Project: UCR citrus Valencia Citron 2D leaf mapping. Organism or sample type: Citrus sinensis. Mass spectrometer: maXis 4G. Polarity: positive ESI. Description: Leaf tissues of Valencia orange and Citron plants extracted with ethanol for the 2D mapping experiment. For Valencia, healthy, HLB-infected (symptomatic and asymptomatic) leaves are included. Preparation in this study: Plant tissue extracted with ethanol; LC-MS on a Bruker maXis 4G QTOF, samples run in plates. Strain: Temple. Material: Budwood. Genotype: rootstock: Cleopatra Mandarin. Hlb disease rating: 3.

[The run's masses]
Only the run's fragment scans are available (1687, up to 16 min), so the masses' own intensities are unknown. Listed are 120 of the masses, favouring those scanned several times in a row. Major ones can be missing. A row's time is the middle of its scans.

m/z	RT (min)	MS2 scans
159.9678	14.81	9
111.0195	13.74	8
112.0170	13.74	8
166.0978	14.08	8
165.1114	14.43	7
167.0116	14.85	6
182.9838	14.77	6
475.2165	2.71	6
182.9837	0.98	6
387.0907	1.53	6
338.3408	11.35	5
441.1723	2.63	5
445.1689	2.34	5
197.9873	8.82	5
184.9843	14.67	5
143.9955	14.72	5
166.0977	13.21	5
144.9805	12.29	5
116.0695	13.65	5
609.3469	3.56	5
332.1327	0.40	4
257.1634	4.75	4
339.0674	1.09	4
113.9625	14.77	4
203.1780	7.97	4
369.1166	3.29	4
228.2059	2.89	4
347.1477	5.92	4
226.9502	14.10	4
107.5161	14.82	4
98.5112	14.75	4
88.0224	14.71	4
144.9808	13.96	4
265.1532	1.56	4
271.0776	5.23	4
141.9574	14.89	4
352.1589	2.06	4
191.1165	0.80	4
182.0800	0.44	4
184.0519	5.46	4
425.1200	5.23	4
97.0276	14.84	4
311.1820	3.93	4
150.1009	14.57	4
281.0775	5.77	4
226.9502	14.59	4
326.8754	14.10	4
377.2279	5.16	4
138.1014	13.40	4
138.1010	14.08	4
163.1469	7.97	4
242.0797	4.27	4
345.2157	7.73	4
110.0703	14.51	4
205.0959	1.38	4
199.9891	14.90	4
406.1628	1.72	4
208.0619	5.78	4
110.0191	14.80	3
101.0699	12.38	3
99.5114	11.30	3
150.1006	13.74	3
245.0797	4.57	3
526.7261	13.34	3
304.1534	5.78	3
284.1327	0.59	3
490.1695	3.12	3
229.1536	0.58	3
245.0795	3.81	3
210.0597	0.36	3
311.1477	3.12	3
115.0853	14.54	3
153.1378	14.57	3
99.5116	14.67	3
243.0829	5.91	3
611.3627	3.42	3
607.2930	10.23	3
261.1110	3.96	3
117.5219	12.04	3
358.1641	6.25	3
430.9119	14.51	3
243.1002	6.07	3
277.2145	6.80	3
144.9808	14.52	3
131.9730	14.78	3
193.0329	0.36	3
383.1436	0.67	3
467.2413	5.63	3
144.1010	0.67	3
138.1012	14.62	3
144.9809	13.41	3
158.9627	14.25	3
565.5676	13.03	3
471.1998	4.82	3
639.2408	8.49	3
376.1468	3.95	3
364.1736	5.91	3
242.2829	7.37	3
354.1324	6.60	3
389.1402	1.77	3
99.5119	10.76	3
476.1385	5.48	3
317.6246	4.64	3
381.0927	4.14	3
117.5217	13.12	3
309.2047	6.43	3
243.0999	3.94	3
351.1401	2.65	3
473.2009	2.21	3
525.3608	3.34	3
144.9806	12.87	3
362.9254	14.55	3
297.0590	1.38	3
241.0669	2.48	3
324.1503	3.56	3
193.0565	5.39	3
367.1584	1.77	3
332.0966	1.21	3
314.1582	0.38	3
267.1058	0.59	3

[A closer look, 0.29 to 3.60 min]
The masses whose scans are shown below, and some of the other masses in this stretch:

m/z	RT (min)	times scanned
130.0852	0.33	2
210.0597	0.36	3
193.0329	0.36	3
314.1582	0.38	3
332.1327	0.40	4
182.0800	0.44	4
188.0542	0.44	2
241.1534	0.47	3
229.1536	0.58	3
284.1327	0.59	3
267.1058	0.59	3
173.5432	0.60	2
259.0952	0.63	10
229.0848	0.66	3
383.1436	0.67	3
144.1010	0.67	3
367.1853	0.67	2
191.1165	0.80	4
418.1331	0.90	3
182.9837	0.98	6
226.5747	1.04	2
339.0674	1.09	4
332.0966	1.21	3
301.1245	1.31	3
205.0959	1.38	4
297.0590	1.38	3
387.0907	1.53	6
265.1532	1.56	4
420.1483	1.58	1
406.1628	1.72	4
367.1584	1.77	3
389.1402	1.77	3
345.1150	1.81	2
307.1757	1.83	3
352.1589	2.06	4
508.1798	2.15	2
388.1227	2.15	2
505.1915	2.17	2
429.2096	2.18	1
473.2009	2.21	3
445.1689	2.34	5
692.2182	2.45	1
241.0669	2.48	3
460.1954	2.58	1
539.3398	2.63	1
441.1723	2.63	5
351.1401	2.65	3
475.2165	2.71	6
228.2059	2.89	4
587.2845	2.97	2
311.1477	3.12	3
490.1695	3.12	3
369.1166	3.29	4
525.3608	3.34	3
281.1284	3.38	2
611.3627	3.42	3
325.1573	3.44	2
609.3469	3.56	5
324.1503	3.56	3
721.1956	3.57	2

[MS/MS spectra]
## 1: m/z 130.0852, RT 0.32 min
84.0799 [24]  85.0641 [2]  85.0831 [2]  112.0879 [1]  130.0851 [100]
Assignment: Ion C6H12NO2+, likely [M+H]+ of C6H11NO2; structure open. This scan alone may not settle the call.
Structure candidates for C6H11NO2 [M+H]+, most likely first: Pipecolic acid, O=C(O)C1CCCCN1: 14%; N-Methyl-L-proline, CN1CCCC1C(=O)O: 4%; cycloleucine, NC1(C(=O)O)CCCC1: 4%; none of these: 78%
Annotated peaks: m/z 130.0851 precursor; m/z 85.0641 C5H9O+ (loss of CH3NO); m/z 84.0799 C5H10N+ (loss of CH2O2)

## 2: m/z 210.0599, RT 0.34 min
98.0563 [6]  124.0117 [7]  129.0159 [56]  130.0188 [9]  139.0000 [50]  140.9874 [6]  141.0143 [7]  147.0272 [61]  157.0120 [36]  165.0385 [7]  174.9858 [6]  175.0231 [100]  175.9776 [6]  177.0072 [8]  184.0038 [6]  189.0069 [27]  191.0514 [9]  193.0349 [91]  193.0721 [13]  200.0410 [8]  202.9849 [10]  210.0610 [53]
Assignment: Ion formula C6H12NO7+; adduct and structure open. This scan alone may not settle the call.
Annotated peaks: m/z 210.0610 precursor; m/z 193.0349 C6H9O7+ (loss of NH3); m/z 175.0231 C6H7O6+ (loss of H2O + NH3); m/z 165.0385 C5H9O6+ (loss of CH3NO); m/z 157.0120 C6H5O5+ (loss of 2 H2O + NH3); m/z 147.0272 C5H7O5+ (loss of CH5NO2)

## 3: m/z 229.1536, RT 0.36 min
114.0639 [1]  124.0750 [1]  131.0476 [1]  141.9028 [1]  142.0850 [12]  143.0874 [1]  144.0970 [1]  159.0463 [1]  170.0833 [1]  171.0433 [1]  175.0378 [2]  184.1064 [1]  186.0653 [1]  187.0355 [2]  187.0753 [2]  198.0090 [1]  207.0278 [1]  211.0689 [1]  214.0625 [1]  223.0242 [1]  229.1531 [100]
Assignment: Tentatively Tmap, CC(C(=O)N1CCCC1C(=O)[O-])[N+](C)(C)C (C11H21N2O3, [M]+). This scan alone may not settle the call.
Structure candidates for C11H20N2O3 [M]+, most likely first: Tmap, CC(C(=O)N1CCCC1C(=O)[O-])[N+](C)(C)C: 63%; none of these: 37%
Annotated peaks: m/z 229.1531 precursor; m/z 142.0850 C7H12NO2+ (loss of C4H9NO); m/z 124.0750 C7H10NO+

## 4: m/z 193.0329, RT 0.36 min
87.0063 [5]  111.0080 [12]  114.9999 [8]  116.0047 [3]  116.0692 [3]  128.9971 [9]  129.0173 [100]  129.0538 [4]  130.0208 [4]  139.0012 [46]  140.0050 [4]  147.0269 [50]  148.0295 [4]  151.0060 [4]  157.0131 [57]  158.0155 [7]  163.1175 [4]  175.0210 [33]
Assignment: C6H8O7, seen as [M+H]+. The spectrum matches Citric acid, O=C(O)CC(O)(CC(=O)O)C(=O)O (MSI level 2). (Organic acids and derivatives > Carboxylic acids and derivatives).
Annotated peaks: m/z 157.0131 C6H5O5+ (loss of 2 H2O); m/z 129.0173 C5H5O4+ (loss of CH2O2 + H2O); m/z 111.0080 C5H3O3+

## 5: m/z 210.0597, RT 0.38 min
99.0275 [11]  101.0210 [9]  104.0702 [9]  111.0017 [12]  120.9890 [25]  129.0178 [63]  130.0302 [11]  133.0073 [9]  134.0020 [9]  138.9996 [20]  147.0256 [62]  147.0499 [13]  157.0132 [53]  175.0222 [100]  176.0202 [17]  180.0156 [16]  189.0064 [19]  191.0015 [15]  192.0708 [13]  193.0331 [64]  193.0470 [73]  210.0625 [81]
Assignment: Elutes with scan 4, and the two masses fit one molecule, C6H8O7, as [M+H]+ there and [M+NH4]+ here. The ion is then C6H12NO7+.
Annotated peaks: m/z 210.0625 precursor; m/z 193.0331 C6H9O7+ (loss of NH3); m/z 176.0202 C5H6NO6+; m/z 175.0222 C6H7O6+ (loss of H2O + NH3); m/z 157.0132 C6H5O5+ (loss of 2 H2O + NH3); m/z 129.0178 C5H5O4+; m/z 104.0702 C4H10NO2+

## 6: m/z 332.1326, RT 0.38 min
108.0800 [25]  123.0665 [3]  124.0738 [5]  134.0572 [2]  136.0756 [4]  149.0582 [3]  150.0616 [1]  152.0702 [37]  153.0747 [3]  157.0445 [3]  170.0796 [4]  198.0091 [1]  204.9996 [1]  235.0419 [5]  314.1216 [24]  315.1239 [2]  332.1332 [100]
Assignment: [M+H]+ of C14H21NO8; a weak lead is Pyridoxine + O-Hex, Cc1ncc(COC2OC(CO)C(O)C(O)C2O)c(CO)c1O or something close to it. Class: Pyridines and derivatives.
Structure candidates for C14H21NO8 [M+H]+, most likely first: Pyridoxine + O-Hex, Cc1ncc(COC2OC(CO)C(O)C(O)C2O)c(CO)c1O: 23%; Cc1ncc(COCC2OC(O)C(O)C(O)C2O)c(CO)c1O: 6%; Cc1ncc(COC2(CO)OC(CO)C(O)C2O)c(CO)c1O: 4%; none of these: 67%
Annotated peaks: m/z 332.1332 precursor; m/z 314.1216 C14H20NO7+ (loss of H2O); m/z 170.0796 C8H12NO3+; m/z 152.0702 C8H10NO2+; m/z 149.0582 C9H9O2+; m/z 136.0756 C8H10NO+; m/z 123.0665 C4H11O4+; m/z 108.0800 C7H10N+

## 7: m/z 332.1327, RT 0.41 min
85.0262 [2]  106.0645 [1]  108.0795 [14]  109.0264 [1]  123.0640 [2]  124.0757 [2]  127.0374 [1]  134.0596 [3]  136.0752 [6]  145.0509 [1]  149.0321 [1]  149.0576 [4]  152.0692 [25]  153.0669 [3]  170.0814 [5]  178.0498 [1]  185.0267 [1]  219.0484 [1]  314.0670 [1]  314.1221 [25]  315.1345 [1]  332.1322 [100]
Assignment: [M+H]+ of C14H21NO8; a weak lead is Pyridoxine + O-Hex, Cc1ncc(COC2OC(CO)C(O)C(O)C2O)c(CO)c1O or something close to it. Class: Pyridines and derivatives.
Structure candidates for C14H21NO8 [M+H]+, most likely first: Pyridoxine + O-Hex, Cc1ncc(COC2OC(CO)C(O)C(O)C2O)c(CO)c1O: 23%; Cc1ncc(COCC2OC(O)C(O)C(O)C2O)c(CO)c1O: 6%; Cc1ncc(COC2(CO)OC(CO)C(O)C2O)c(CO)c1O: 4%; none of these: 67%
Annotated peaks: m/z 332.1322 precursor; m/z 314.1221 C14H20NO7+ (loss of H2O); m/z 219.0484 C8H11O7+; m/z 170.0814 C8H12NO3+; m/z 152.0692 C8H10NO2+; m/z 136.0752 C8H10NO+; m/z 134.0596 C8H8NO+; m/z 127.0374 C6H7O3+; m/z 124.0757 C7H10NO+; m/z 123.0640 C4H11O4+; m/z 108.0795 C7H10N+; m/z 106.0645 C7H8N+

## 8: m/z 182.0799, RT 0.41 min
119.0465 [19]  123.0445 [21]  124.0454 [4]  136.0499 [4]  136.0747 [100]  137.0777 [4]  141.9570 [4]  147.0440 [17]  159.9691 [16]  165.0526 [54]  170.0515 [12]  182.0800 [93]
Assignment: C9H11NO3, seen as [M+H]+; assigned to Tyrosine, NC(Cc1ccc(O)cc1)C(=O)O. Class: Carboxylic acids and derivatives. This scan alone may not settle the call.
Structure candidates for C9H11NO3 [M+H]+, most likely first: Tyrosine, NC(Cc1ccc(O)cc1)C(=O)O: 91%; none of these: 9%
Annotated peaks: m/z 182.0800 precursor; m/z 147.0440 C9H7O2+ (loss of H2O + NH3); m/z 136.0747 C8H10NO+ tyrosine immonium; m/z 123.0445 C7H7O2+ (loss of C2H5NO)

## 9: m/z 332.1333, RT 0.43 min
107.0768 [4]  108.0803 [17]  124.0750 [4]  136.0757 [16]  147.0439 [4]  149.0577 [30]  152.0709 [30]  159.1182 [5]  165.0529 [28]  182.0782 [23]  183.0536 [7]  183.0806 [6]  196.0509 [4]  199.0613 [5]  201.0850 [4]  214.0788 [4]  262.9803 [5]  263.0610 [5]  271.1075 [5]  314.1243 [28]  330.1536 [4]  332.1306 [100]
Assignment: Ion C14H22NO8+, likely [M+H]+ of C14H21NO8; structure open. This scan alone may not settle the call.
Annotated peaks: m/z 332.1306 precursor; m/z 314.1243 C14H20NO7+ (loss of H2O); m/z 199.0613 C9H11O5+; m/z 165.0529 C9H9O3+; m/z 159.1182 C12H15+; m/z 152.0709 C8H10NO2+; m/z 147.0439 C9H7O2+; m/z 136.0757 C8H10NO+; m/z 124.0750 C7H10NO+; m/z 108.0803 C7H10N+

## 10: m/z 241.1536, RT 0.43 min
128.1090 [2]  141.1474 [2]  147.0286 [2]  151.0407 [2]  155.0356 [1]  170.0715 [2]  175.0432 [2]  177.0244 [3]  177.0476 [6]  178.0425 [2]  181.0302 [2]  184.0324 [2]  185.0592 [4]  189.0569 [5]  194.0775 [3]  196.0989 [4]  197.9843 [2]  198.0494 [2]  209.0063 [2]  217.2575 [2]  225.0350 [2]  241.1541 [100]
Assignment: Ion formula probably C12H21N2O3+. This scan alone may not settle the call.

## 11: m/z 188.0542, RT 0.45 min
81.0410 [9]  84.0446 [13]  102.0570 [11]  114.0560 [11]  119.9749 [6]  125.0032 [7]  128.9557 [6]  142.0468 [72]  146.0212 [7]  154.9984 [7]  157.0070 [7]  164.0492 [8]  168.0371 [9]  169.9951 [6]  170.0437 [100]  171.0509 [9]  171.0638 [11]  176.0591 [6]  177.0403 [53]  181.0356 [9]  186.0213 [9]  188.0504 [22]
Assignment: Ion formula C7H10NO5+; adduct and structure open. This scan alone may not settle the call.

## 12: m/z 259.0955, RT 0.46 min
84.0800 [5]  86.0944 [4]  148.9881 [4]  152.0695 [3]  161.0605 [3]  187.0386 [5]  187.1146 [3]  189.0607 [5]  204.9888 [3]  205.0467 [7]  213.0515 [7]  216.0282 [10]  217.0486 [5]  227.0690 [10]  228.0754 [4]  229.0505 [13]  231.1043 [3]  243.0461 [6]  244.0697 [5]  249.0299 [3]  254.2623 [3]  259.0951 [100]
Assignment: Neutral losses: CH4O to 227.0690, C3H6 to 217.0486. Fragments with one fitting formula: 84.0800 C5H10N+. Often a marker: 84.0800 (lysine or pipecolate immonium); isomers are possible. No formula scored well. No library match.

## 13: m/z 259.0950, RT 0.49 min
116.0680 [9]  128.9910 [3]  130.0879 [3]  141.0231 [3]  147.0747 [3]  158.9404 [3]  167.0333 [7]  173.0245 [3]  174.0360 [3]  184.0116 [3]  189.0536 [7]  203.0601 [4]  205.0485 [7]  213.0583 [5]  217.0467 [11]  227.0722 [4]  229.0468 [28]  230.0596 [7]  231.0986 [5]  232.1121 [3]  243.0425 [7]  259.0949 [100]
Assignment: Ion formula C15H15O4+; adduct and structure open. This scan alone may not settle the call.

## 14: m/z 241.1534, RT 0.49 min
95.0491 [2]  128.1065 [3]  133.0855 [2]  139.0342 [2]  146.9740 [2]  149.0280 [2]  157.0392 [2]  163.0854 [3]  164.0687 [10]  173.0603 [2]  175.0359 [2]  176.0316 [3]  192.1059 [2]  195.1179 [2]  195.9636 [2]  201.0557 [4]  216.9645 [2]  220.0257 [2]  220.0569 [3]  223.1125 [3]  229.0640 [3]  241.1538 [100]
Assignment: Ion formula C12H21N2O3+; adduct and structure open. This scan alone may not settle the call.

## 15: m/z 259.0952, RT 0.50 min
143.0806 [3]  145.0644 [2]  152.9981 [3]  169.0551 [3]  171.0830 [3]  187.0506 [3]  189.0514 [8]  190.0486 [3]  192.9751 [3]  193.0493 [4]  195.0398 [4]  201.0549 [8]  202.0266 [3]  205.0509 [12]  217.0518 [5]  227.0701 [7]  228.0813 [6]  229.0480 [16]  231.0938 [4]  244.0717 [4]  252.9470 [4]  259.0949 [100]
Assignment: Ion formula probably C15H15O4+.

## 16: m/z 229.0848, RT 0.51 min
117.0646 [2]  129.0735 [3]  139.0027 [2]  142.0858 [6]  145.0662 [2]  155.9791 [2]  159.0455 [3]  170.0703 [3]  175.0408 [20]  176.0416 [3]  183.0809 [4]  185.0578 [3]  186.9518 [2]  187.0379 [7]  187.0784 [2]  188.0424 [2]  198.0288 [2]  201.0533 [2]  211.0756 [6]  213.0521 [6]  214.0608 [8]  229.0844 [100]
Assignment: Ion formula probably C14H13O3+.

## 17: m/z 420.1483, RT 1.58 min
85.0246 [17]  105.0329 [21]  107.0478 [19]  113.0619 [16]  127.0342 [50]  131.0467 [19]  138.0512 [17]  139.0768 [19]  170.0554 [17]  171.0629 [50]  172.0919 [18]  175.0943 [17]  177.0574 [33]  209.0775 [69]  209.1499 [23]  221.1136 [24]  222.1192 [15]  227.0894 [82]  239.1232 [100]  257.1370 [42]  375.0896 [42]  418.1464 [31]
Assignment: Ion formula probably C17H26NO11+. This scan alone may not settle the call.

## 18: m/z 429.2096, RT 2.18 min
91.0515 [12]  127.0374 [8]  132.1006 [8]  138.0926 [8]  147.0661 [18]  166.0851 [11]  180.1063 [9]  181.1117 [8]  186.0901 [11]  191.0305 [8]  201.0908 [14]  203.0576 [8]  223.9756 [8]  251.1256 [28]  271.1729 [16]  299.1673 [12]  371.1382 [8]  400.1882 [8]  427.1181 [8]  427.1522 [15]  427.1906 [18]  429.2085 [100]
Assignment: Fragments with one fitting formula: 138.0926 C8H12NO+. Candidate ion formulas, none certain: C23H27F2N4O2+ 0.14. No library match.

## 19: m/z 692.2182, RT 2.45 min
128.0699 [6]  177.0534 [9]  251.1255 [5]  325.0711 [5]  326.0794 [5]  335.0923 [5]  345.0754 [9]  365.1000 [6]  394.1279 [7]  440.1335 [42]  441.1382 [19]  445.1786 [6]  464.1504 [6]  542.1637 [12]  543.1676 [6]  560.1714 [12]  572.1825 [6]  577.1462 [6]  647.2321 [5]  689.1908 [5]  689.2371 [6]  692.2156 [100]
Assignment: Neutral losses: C5H8O4 to 560.1714. Candidate ion formulas, none certain: C32H38NO16+ 0.46. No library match.

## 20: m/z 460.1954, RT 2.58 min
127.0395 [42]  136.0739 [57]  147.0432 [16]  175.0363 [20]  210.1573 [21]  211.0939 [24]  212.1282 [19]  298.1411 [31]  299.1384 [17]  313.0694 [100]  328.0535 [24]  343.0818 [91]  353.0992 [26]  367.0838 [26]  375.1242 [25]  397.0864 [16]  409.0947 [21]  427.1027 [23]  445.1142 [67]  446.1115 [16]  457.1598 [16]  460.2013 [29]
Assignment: Ion C24H30NO8+, likely [M+H]+ of C24H29NO8; structure open. This scan alone may not settle the call.
Annotated peaks: m/z 460.2013 precursor; m/z 375.1242 C23H19O5+; m/z 343.0818 C18H15O7+; m/z 313.0694 C17H13O6+; m/z 212.1282 C11H18NO3+; m/z 147.0432 C9H7O2+; m/z 127.0395 C6H7O3+

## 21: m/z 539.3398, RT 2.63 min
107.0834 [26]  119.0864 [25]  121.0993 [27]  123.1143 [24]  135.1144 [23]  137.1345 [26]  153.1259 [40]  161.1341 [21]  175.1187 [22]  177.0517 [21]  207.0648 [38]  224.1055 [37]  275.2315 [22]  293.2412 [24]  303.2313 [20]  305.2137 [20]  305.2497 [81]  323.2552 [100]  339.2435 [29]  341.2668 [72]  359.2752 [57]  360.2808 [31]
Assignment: Neutral losses: C6H12O6 to 359.2752. Fragments with one fitting formula: 119.0864 C9H11+. No formula scored well. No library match.

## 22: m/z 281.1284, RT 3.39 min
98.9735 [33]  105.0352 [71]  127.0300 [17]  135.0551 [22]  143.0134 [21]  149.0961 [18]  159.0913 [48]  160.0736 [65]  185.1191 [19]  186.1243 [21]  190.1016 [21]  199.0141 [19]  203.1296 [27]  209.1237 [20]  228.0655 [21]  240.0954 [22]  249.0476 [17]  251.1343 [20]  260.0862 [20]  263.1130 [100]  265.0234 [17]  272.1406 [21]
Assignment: Ion C17H17N2O2+, likely [M+H]+ of C17H16N2O2; structure open.

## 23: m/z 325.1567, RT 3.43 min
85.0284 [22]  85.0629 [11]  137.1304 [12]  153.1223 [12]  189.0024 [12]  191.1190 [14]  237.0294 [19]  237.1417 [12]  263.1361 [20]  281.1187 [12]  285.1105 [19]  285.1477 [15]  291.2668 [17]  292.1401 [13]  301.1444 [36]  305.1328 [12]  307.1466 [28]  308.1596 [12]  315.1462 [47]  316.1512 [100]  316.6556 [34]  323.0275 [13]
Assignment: Neutral losses: H2O to 307.1466. Fragments with one fitting formula: 85.0284 C4H5O2+. No formula scored well. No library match.

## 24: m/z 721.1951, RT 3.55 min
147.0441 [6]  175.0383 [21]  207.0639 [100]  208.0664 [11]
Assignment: Ion formula probably C33H37O18+.
Annotated peaks: m/z 207.0639 C11H11O4+; m/z 175.0383 C10H7O3+; m/z 147.0441 C9H7O2+

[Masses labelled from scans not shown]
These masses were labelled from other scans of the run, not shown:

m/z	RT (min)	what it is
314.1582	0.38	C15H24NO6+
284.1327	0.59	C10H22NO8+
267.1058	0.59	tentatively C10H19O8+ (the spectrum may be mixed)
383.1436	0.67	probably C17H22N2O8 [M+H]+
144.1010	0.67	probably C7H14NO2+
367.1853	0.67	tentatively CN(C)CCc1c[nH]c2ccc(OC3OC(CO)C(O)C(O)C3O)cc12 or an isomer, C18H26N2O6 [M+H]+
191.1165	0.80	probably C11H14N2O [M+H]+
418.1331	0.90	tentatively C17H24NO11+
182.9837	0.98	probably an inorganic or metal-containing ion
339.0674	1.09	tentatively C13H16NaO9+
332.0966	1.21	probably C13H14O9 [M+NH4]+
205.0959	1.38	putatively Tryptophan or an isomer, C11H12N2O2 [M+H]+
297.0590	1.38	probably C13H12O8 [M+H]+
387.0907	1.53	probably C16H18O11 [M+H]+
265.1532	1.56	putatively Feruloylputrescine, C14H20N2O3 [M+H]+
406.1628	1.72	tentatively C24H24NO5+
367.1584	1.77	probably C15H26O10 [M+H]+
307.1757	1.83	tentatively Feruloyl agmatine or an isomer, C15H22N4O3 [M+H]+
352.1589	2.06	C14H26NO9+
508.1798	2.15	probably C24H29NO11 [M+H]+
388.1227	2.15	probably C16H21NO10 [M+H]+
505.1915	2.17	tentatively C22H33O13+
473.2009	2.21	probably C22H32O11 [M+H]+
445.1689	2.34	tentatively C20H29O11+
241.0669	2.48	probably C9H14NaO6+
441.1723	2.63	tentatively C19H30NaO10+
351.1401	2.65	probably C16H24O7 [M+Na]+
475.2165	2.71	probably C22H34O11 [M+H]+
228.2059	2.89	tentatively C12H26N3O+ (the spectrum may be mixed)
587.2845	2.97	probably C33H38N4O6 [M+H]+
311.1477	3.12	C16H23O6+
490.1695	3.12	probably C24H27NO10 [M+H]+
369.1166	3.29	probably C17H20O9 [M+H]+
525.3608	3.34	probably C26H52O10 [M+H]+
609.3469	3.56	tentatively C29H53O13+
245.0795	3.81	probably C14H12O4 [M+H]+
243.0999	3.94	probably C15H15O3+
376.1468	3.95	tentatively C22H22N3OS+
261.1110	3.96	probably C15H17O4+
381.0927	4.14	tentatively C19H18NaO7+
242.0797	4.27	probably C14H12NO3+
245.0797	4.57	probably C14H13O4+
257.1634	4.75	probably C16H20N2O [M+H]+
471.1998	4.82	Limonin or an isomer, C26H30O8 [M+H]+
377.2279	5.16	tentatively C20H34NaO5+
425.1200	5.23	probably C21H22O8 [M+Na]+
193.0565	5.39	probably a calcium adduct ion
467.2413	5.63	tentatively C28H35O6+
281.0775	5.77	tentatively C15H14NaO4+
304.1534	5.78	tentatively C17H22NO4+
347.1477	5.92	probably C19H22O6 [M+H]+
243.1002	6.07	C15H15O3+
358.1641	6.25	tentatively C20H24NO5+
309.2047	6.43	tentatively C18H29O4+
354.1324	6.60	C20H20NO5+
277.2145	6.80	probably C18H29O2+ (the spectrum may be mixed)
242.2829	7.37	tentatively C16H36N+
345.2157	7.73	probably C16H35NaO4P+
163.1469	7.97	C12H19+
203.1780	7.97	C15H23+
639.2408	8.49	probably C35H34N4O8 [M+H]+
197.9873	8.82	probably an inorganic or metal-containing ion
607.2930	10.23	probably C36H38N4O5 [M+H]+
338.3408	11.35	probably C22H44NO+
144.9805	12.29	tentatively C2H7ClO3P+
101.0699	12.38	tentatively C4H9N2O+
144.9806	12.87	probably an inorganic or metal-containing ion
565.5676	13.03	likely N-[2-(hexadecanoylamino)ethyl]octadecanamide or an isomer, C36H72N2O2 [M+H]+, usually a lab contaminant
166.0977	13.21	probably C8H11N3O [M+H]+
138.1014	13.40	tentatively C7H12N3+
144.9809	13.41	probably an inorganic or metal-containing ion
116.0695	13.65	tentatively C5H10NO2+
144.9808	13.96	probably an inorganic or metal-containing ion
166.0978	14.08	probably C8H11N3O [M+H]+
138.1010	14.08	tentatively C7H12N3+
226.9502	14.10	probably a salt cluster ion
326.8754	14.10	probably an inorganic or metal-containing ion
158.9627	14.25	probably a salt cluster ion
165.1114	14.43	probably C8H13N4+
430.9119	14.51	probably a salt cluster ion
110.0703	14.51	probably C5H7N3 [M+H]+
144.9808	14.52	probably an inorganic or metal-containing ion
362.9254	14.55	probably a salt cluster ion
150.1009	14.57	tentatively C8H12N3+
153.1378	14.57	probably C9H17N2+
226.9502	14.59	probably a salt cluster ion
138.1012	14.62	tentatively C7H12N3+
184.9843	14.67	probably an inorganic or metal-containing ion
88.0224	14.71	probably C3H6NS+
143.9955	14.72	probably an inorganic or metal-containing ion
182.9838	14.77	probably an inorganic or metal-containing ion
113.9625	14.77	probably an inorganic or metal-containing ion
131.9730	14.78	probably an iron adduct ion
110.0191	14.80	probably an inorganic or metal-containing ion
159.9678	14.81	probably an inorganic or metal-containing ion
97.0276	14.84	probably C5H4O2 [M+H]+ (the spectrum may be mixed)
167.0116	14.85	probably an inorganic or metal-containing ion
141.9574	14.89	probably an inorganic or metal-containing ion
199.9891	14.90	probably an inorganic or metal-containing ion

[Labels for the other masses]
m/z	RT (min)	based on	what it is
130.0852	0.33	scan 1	probably C6H11NO2 [M+H]+
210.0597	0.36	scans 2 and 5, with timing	probably [M+NH4]+ of the molecule that gives 193.0329 (putatively Citric acid)
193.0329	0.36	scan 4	putatively Citric acid, C6H8O7 [M+H]+
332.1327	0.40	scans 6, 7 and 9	tentatively Pyridoxine + O-Hex or an isomer, C14H21NO8 [M+H]+
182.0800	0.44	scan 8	likely Tyrosine, C9H11NO3 [M+H]+
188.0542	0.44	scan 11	probably C7H10NO5+
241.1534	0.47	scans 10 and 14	tentatively C12H21N2O3+
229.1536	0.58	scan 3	tentatively Tmap, C11H21N2O3 [M]+
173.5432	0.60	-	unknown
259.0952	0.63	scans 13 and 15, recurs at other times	probably C15H15O4+ (perhaps background, or a peak's tail)
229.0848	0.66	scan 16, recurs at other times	tentatively C14H13O3+ (perhaps background, or a peak's tail)
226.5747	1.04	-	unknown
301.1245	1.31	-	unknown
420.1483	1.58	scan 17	tentatively C17H26NO11+
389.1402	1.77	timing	probably [M+Na]+ of the molecule that gives 367.1584 (C15H26O10)
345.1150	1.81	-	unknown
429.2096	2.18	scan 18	unknown
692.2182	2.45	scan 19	unknown
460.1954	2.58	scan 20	probably C24H29NO8 [M+H]+
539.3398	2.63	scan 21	unknown
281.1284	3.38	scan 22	probably C17H16N2O2 [M+H]+
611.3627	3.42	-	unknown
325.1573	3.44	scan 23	unknown
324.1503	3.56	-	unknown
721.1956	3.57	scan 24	tentatively C33H37O18+
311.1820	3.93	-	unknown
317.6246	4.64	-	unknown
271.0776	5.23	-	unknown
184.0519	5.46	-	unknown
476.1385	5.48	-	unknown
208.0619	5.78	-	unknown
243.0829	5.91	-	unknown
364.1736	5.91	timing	probably [M+NH4]+ of the molecule that gives 347.1477 (C19H22O6)
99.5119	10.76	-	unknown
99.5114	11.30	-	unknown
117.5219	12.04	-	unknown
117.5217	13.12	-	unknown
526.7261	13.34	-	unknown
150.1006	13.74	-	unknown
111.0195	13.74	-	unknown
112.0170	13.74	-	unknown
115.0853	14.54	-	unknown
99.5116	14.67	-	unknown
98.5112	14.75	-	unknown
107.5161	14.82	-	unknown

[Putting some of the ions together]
- At 0.36 min, 2 masses probably come from one molecule, putatively Citric acid (C6H8O7): 193.0329 [M+H]+ and 210.0597 [M+NH4]+.
- At 1.77 min, 2 masses probably come from one molecule, C15H26O10: 367.1584 [M+H]+ and 389.1402 [M+Na]+.
- At 5.92 min, 2 masses probably come from one molecule, C19H22O6: 347.1477 [M+H]+ and 364.1736 [M+NH4]+.